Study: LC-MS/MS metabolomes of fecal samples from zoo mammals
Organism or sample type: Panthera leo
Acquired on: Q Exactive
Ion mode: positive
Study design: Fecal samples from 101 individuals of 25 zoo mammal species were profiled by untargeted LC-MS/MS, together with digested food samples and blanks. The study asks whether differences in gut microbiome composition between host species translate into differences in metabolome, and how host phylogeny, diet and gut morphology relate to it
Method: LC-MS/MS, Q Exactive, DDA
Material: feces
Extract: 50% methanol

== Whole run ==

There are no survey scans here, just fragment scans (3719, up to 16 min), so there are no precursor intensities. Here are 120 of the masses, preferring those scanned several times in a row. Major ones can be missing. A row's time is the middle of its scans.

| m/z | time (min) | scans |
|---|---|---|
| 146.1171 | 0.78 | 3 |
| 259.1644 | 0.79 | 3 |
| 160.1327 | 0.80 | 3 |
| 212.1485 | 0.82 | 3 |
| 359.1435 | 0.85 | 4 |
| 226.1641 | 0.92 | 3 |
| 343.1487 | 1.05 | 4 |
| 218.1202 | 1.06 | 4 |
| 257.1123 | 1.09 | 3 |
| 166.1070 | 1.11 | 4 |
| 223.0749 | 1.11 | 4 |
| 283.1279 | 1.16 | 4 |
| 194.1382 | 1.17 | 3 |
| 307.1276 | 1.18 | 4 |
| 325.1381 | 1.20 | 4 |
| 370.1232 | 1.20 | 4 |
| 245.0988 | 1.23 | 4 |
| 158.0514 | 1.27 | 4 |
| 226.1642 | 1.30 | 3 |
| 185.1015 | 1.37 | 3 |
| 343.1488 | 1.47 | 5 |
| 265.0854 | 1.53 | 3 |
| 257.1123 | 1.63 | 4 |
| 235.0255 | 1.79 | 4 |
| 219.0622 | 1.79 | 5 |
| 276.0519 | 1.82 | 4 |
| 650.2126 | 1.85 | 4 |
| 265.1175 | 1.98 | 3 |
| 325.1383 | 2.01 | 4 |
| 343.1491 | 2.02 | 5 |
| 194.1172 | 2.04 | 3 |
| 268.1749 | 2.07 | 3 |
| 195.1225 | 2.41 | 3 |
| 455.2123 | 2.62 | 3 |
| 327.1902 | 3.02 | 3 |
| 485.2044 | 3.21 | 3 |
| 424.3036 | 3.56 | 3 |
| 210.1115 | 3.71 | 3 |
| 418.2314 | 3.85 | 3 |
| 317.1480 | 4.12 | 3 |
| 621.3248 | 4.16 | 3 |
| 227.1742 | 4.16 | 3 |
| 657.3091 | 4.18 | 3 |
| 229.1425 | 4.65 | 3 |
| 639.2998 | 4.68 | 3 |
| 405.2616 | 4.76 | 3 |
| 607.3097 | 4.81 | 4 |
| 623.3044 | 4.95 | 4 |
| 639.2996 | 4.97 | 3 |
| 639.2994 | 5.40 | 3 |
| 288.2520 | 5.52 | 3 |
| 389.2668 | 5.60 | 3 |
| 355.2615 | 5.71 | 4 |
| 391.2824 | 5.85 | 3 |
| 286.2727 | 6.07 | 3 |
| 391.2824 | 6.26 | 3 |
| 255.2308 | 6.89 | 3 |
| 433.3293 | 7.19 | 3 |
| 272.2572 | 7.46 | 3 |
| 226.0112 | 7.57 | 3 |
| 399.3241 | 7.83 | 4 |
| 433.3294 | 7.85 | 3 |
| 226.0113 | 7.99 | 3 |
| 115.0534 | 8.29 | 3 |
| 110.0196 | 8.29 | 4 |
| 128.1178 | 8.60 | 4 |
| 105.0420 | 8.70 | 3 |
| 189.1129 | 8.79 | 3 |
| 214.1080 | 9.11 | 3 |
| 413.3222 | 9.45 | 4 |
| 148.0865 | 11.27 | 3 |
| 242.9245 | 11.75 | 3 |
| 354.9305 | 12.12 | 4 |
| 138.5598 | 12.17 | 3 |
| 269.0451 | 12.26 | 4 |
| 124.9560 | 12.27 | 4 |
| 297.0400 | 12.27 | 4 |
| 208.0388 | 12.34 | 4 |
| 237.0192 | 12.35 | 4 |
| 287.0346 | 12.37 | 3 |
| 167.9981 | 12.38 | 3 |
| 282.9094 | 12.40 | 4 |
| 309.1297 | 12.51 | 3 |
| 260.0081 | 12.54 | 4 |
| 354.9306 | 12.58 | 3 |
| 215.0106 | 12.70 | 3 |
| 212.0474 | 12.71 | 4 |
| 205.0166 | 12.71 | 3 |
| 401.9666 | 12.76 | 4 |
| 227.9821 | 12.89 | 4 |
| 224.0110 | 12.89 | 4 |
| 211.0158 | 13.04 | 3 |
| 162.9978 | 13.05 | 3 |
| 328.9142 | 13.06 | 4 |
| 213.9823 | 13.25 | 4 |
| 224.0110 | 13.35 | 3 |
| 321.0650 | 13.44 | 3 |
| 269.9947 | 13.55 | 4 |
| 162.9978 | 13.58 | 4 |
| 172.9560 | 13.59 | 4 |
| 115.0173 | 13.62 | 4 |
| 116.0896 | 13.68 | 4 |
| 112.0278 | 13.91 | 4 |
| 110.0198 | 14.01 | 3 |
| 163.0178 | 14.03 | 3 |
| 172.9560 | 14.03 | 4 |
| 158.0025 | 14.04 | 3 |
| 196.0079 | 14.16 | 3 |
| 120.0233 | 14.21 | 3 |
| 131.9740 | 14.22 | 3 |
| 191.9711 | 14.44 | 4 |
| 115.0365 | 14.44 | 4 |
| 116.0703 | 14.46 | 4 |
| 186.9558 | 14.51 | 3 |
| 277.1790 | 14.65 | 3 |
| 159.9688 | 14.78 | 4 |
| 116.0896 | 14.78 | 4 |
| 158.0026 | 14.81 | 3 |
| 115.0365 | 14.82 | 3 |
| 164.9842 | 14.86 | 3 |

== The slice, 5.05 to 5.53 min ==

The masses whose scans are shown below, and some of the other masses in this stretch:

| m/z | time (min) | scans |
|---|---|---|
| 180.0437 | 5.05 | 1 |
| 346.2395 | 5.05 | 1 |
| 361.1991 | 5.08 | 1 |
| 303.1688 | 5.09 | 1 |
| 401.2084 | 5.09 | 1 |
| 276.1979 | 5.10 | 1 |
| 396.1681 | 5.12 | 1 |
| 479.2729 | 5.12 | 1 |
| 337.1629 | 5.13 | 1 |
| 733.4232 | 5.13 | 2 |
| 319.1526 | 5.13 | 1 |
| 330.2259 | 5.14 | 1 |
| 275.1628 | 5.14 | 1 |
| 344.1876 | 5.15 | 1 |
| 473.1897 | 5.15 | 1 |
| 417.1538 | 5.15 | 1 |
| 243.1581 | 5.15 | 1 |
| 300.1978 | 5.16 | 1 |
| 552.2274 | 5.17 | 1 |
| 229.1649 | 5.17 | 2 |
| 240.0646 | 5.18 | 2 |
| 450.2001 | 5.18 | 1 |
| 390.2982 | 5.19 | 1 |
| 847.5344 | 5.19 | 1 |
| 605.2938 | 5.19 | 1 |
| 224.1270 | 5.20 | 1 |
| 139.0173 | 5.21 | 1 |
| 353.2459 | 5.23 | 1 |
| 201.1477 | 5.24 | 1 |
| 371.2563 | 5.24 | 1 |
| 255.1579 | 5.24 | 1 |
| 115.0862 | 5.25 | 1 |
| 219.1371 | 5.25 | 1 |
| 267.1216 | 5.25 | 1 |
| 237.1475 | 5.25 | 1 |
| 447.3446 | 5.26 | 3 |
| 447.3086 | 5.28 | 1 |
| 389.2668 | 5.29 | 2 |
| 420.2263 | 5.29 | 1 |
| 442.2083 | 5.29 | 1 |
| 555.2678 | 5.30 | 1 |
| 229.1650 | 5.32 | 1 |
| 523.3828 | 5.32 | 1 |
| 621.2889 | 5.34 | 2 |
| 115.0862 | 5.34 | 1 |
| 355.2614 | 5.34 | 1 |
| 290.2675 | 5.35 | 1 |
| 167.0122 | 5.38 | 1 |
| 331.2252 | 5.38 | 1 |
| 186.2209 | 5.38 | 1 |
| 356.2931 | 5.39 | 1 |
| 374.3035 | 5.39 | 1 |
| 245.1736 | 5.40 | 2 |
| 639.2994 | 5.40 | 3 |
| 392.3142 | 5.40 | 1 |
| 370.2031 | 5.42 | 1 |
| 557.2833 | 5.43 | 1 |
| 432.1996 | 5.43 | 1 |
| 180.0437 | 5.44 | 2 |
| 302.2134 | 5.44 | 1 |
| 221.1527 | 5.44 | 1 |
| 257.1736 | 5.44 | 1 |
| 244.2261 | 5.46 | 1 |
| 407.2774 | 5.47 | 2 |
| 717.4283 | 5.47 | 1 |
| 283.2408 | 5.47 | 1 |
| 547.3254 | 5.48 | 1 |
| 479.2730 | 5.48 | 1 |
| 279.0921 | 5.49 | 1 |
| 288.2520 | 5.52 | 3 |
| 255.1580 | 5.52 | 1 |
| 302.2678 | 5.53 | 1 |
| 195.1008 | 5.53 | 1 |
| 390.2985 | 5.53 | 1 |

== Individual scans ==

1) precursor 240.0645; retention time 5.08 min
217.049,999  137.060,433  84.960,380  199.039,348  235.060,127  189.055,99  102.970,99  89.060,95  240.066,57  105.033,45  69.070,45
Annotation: Reads as calcium adduct ion (CaC8H14N3O3+). Confidence 0.84.

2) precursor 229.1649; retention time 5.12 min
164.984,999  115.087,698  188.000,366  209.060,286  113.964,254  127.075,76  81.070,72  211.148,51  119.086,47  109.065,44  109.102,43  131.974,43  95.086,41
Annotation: Composition C10H21N4O2+; not identified further. A better scan would help confirm this.

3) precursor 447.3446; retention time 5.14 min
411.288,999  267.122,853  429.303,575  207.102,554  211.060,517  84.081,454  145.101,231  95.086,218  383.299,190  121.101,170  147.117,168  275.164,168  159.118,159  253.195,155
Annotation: By mass alone: 147.117 C11H15+, 145.101 C11H13+, 121.101 C9H13+, 95.086 C7H11+, 84.081 C5H10N+.

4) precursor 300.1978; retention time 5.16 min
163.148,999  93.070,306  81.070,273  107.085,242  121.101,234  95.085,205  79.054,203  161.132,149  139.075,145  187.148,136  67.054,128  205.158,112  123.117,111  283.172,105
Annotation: Composition C16H30NO2S+; not identified further. Confidence 0.93.

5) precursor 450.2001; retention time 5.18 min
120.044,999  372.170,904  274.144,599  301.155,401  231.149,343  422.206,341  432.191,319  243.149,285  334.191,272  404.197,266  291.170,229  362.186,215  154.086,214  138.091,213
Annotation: Fragments: 372.170 C23H22N3O2+, 274.144 C16H20NO3+, 120.044 C7H6NO+. Composition C25H28N3O5+; not identified further. Confidence 0.99.

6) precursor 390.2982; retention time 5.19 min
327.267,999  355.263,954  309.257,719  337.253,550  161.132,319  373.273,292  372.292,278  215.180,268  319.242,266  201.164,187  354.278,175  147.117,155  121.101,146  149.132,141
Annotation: Composition C24H40NO3+; not identified further. Confidence 0.99. Likely class: Steroids and steroid derivatives.

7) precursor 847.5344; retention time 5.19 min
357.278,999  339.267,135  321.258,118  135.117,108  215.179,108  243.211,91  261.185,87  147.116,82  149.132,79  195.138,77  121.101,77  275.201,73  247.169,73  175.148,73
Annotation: By mass alone: 149.132 C11H17+, 147.116 C11H15+, 135.117 C10H15+, 121.101 C9H13+.

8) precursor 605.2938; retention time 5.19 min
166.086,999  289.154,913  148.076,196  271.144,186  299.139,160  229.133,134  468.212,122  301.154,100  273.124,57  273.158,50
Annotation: Likely formula C33H40N4O7 ([M+H]+, ion C33H41N4O7+). Confidence 0.72. Likely class: Tetrapyrroles and derivatives.

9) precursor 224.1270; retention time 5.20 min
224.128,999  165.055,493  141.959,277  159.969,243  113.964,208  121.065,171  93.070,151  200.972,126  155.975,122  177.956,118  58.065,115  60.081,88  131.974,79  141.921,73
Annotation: Mass differences fit C3H9N to 165.055. Best ion formula, uncertain: C12H18NO3+. Another ion of the same compound would help confirm this.

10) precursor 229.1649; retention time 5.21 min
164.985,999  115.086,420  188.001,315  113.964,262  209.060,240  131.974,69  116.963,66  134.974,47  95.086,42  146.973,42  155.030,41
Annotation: Composition C10H21N4O2+; not identified further. A better scan would help confirm this. Some main peaks are unassigned, so the spectrum may be mixed.

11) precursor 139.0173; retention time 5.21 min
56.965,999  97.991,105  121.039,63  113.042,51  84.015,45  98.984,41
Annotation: Reads as calcium adduct ion (CaC4H7N2O+). Confidence 0.92.

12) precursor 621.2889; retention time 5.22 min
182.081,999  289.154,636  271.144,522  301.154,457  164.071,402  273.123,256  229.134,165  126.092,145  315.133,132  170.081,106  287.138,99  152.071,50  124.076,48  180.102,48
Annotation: Likely formula C33H40N4O8 ([M+H]+, ion C33H41N4O8+). Confidence 0.76. Likely class: Tetrapyrroles and derivatives.

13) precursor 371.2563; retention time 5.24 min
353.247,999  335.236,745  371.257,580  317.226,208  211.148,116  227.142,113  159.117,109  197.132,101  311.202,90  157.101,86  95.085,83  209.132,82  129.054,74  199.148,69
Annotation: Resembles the [M+H-H2O]+ spectrum of Deoxycholic acid (CC(CCC(=O)O)C1CCC2C3CCC4CC(O)CCC4(C)C3CC(O)C12C, m/z 375.2894); the precursor differs by -H4. That gives C24H35O3+. The scaffold is a hypothesis.

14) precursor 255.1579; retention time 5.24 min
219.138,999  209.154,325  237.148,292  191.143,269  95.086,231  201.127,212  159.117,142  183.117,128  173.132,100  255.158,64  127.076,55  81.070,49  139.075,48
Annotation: Composition C14H23O4+; not identified further. Confidence 1.00.

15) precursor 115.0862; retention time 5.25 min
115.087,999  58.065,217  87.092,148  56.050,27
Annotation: Mass differences fit CO to 87.092. Tentatively 1,3-Dimethyl-2-imidazolidinone, CN1CCN(C)C1=O (C5H10N2O, [M+H]+). Confidence 0.68.
Structure candidates for C5H10N2O [M+H]+, most likely first: 1,3-Dimethyl-2-imidazolidinone, CN1CCN(C)C1=O, p=0.68 | 1-methylpiperazin-2-one, CN1CCNCC1=O, p=0.07 | not listed, p=0.25

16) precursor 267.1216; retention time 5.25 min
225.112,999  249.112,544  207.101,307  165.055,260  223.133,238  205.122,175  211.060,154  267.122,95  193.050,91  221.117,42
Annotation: Composition C14H19O5+; not identified further. Confidence 1.00.

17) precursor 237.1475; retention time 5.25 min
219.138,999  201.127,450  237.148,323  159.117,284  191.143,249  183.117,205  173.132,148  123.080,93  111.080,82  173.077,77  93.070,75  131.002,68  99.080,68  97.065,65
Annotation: Peaks explained: 219.138 C14H19O2+, 201.127 C14H17O+. Composition C14H21O3+; not identified further. Confidence 0.99.

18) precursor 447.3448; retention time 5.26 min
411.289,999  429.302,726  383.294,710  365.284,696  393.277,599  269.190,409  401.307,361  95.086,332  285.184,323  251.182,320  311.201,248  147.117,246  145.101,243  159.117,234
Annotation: Best ion formula, uncertain: C28H47O4+. A better scan would help confirm this. Confidence 0.77.

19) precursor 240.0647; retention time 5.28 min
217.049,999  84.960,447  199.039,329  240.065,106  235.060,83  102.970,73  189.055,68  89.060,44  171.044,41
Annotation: Reads as calcium adduct ion (CaC8H14N3O3+). Confidence 0.84.

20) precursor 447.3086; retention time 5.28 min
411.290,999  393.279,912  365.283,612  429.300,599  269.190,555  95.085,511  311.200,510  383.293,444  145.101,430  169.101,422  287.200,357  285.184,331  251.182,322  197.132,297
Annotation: Fragment formulas: 429.300 C27H41O4+, 411.290 C27H39O3+, 393.279 C27H37O2+, 365.283 C26H37O+, 269.190 C19H25O+, 95.085 C7H11+. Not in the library, but it fragments like 3a-7,12-diketo-cholanic-acid (CC(CCC(=O)O)C1CCC2C3C(=O)CC4CC(O)CCC4(C)C3CC(=O)C12C) offset by +42.0470 = +C3H6. Ion C27H43O5+, neutral C27H42O5. The scaffold is a hypothesis.

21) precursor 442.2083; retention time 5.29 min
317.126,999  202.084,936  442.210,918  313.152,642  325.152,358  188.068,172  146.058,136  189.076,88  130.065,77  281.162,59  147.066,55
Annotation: Fragments: 317.126 C18H18N2NaO2+, 202.084 C10H13NNaO2+. Likely formula C25H29N3O3 ([M+Na]+, ion C25H29N3NaO3+). Confidence 0.78.

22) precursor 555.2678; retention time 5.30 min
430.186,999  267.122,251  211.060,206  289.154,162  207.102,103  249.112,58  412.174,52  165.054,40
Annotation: Best ion formula, uncertain: C30H39N2O8+. Confidence 0.55.

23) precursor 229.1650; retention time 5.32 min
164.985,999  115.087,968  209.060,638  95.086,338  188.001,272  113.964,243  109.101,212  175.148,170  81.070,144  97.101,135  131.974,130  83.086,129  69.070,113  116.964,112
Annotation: Composition C10H21N4O2+; not identified further. A better scan would help confirm this.

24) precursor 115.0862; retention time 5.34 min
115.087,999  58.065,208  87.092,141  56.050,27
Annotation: Mass differences fit CO to 87.092. Tentatively 1,3-Dimethyl-2-imidazolidinone, CN1CCN(C)C1=O (C5H10N2O, [M+H]+). Confidence 0.68.
Structure candidates for C5H10N2O [M+H]+, most likely first: 1,3-Dimethyl-2-imidazolidinone, CN1CCN(C)C1=O, p=0.68 | 1-methylpiperazin-2-one, CN1CCNCC1=O, p=0.07 | not listed, p=0.25

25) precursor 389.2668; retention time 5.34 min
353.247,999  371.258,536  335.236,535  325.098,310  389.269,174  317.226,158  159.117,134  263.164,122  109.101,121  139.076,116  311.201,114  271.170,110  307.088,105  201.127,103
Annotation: Fragment formulas: 371.258 C24H35O3+, 353.247 C24H33O2+. Composition C24H37O4+; not identified further. Confidence 1.00.

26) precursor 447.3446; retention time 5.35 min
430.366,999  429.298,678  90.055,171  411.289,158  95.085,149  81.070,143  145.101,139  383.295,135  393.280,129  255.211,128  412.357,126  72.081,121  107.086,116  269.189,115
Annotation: Best ion formula, uncertain: C28H47O4+.

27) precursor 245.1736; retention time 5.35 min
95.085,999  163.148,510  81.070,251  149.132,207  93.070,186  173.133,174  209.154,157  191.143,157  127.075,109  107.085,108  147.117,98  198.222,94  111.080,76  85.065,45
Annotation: Likely formula C13H24O4 ([M+H]+, ion C13H25O4+). Confidence 0.94.

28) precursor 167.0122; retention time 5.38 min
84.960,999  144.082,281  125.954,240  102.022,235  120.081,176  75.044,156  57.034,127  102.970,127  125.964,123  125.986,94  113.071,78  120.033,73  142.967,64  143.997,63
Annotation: Reads as calcium adduct ion (CaC5H7N2O2+). Confidence 0.60.

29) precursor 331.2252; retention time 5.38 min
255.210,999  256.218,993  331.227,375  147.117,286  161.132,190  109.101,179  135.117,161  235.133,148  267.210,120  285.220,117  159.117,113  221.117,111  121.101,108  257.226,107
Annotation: Assigned ions: 255.210 C19H27+, 235.133 C14H19O3+, 161.132 C12H17+, 147.117 C11H15+, 135.117 C10H15+, 109.101 C8H13+. Composition C21H31O3+; not identified further. Confidence 0.99. Likely class: Steroids and steroid derivatives.

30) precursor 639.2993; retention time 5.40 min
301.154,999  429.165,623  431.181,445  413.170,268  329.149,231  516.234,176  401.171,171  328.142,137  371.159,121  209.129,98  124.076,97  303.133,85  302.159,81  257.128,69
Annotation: Composition C33H43N4O9+; not identified further. Another ion of the same compound would help confirm this. Confidence 0.92.

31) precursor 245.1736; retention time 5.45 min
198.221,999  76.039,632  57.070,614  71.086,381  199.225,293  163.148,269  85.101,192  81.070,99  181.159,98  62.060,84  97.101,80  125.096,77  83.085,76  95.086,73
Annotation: Assigned product ions: 163.148 C12H19+, 71.086 C5H11+, 57.070 C4H9+. Best ion formula, uncertain: C13H25O4+.

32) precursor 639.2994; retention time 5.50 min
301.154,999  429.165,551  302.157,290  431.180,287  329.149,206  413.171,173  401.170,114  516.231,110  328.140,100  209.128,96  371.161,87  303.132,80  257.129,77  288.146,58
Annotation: Best ion formula, uncertain: C33H43N4O9+. Another ion of the same compound would help confirm this. Confidence 0.88.

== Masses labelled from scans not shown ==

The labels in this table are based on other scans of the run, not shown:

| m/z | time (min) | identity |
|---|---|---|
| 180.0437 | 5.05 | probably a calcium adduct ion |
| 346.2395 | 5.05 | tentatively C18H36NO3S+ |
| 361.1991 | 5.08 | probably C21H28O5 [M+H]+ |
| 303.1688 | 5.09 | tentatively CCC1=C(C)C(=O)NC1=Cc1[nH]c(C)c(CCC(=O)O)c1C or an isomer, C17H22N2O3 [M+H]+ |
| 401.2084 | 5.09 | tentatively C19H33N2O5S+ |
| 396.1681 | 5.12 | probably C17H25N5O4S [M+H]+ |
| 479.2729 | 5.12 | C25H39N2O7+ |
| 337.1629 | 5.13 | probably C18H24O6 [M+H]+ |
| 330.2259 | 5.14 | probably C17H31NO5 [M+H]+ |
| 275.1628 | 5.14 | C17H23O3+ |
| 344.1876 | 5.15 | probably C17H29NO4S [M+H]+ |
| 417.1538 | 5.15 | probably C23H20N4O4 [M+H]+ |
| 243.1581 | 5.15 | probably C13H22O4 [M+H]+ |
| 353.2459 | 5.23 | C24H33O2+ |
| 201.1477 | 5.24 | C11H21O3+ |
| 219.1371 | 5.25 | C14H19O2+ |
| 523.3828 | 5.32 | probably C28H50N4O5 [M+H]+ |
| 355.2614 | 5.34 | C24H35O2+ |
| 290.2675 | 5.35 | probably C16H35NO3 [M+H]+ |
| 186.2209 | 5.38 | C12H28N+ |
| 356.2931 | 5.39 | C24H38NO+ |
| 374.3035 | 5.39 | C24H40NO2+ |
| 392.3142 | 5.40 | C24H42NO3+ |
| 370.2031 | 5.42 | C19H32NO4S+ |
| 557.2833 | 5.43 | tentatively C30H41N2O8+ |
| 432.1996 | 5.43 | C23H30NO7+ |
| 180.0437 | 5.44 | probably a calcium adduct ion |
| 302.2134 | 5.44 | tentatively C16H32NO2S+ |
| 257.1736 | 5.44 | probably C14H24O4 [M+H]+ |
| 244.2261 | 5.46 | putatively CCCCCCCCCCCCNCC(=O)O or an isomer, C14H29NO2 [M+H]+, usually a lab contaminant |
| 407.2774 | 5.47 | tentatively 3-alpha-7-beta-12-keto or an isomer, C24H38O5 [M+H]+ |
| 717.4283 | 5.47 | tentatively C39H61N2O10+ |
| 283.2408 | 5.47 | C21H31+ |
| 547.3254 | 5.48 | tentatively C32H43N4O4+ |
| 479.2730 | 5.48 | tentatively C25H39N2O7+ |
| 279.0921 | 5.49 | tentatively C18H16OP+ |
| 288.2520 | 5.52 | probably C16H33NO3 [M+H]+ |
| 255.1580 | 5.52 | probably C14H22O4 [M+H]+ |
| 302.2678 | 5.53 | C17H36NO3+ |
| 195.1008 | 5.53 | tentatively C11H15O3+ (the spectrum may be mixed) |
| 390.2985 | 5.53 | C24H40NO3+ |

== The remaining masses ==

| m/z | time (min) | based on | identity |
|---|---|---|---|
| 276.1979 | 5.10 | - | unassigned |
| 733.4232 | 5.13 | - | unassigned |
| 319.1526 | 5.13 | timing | probably [M+H-H2O]+ of the molecule that gives 337.1629 (C18H24O6) |
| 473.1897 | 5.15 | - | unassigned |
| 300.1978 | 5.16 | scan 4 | C16H30NO2S+ |
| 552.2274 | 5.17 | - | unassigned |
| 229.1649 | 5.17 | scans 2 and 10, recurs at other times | probably C10H21N4O2+ (perhaps background, or a peak's tail) |
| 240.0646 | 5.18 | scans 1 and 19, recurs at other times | probably a calcium adduct ion (perhaps background, or a peak's tail) |
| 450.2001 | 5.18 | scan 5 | C25H28N3O5+ |
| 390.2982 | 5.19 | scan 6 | C24H40NO3+ |
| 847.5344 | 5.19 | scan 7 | unassigned |
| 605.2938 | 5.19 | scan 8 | probably C33H40N4O7 [M+H]+ |
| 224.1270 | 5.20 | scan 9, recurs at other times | tentatively C12H18NO3+ (perhaps background, or a peak's tail) |
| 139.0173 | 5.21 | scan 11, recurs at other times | probably a calcium adduct ion (perhaps background, or a peak's tail) |
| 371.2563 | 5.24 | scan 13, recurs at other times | C24H35O3+ (perhaps background, or a peak's tail) |
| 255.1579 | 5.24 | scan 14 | C14H23O4+ |
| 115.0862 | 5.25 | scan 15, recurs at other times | tentatively 1,3-Dimethyl-2-imidazolidinone, C5H10N2O [M+H]+ (perhaps background, or a peak's tail) |
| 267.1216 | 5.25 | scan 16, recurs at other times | C14H19O5+ (perhaps background, or a peak's tail) |
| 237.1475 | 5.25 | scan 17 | C14H21O3+ |
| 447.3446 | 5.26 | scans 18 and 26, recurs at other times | tentatively C28H47O4+ (perhaps background, or a peak's tail) |
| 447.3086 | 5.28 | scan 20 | C27H43O5+ |
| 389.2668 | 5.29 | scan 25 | C24H37O4+ |
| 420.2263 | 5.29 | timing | probably [M+H]+ of the molecule that gives 442.2083 (C25H29N3O3) |
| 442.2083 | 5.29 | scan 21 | probably C25H29N3O3 [M+Na]+ |
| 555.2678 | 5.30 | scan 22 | tentatively C30H39N2O8+ |
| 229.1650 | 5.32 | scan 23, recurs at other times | probably C10H21N4O2+ (perhaps background, or a peak's tail) |
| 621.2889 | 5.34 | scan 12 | probably C33H40N4O8 [M+H]+ |
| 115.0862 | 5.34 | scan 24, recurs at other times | tentatively 1,3-Dimethyl-2-imidazolidinone, C5H10N2O [M+H]+ (perhaps background, or a peak's tail) |
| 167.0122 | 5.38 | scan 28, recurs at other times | probably a calcium adduct ion (perhaps background, or a peak's tail) |
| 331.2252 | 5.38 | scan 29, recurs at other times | C21H31O3+ (perhaps background, or a peak's tail) |
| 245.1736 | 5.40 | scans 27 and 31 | probably C13H24O4 [M+H]+ |
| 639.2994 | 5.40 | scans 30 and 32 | probably C33H43N4O9+ |
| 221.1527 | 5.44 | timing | probably [M+H-2H2O]+ of the molecule that gives 257.1736 (C14H24O4) |

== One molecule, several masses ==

- At 5.13 min, 2 masses probably come from one molecule, C18H24O6: 337.1629 [M+H]+ and 319.1526 [M+H-H2O]+.
- At 5.29 min, 2 masses probably come from one molecule, C25H29N3O3: 442.2083 [M+Na]+ and 420.2263 [M+H]+.
- At 5.44 min, 2 masses probably come from one molecule, C14H24O4: 257.1736 [M+H]+ and 221.1527 [M+H-2H2O]+.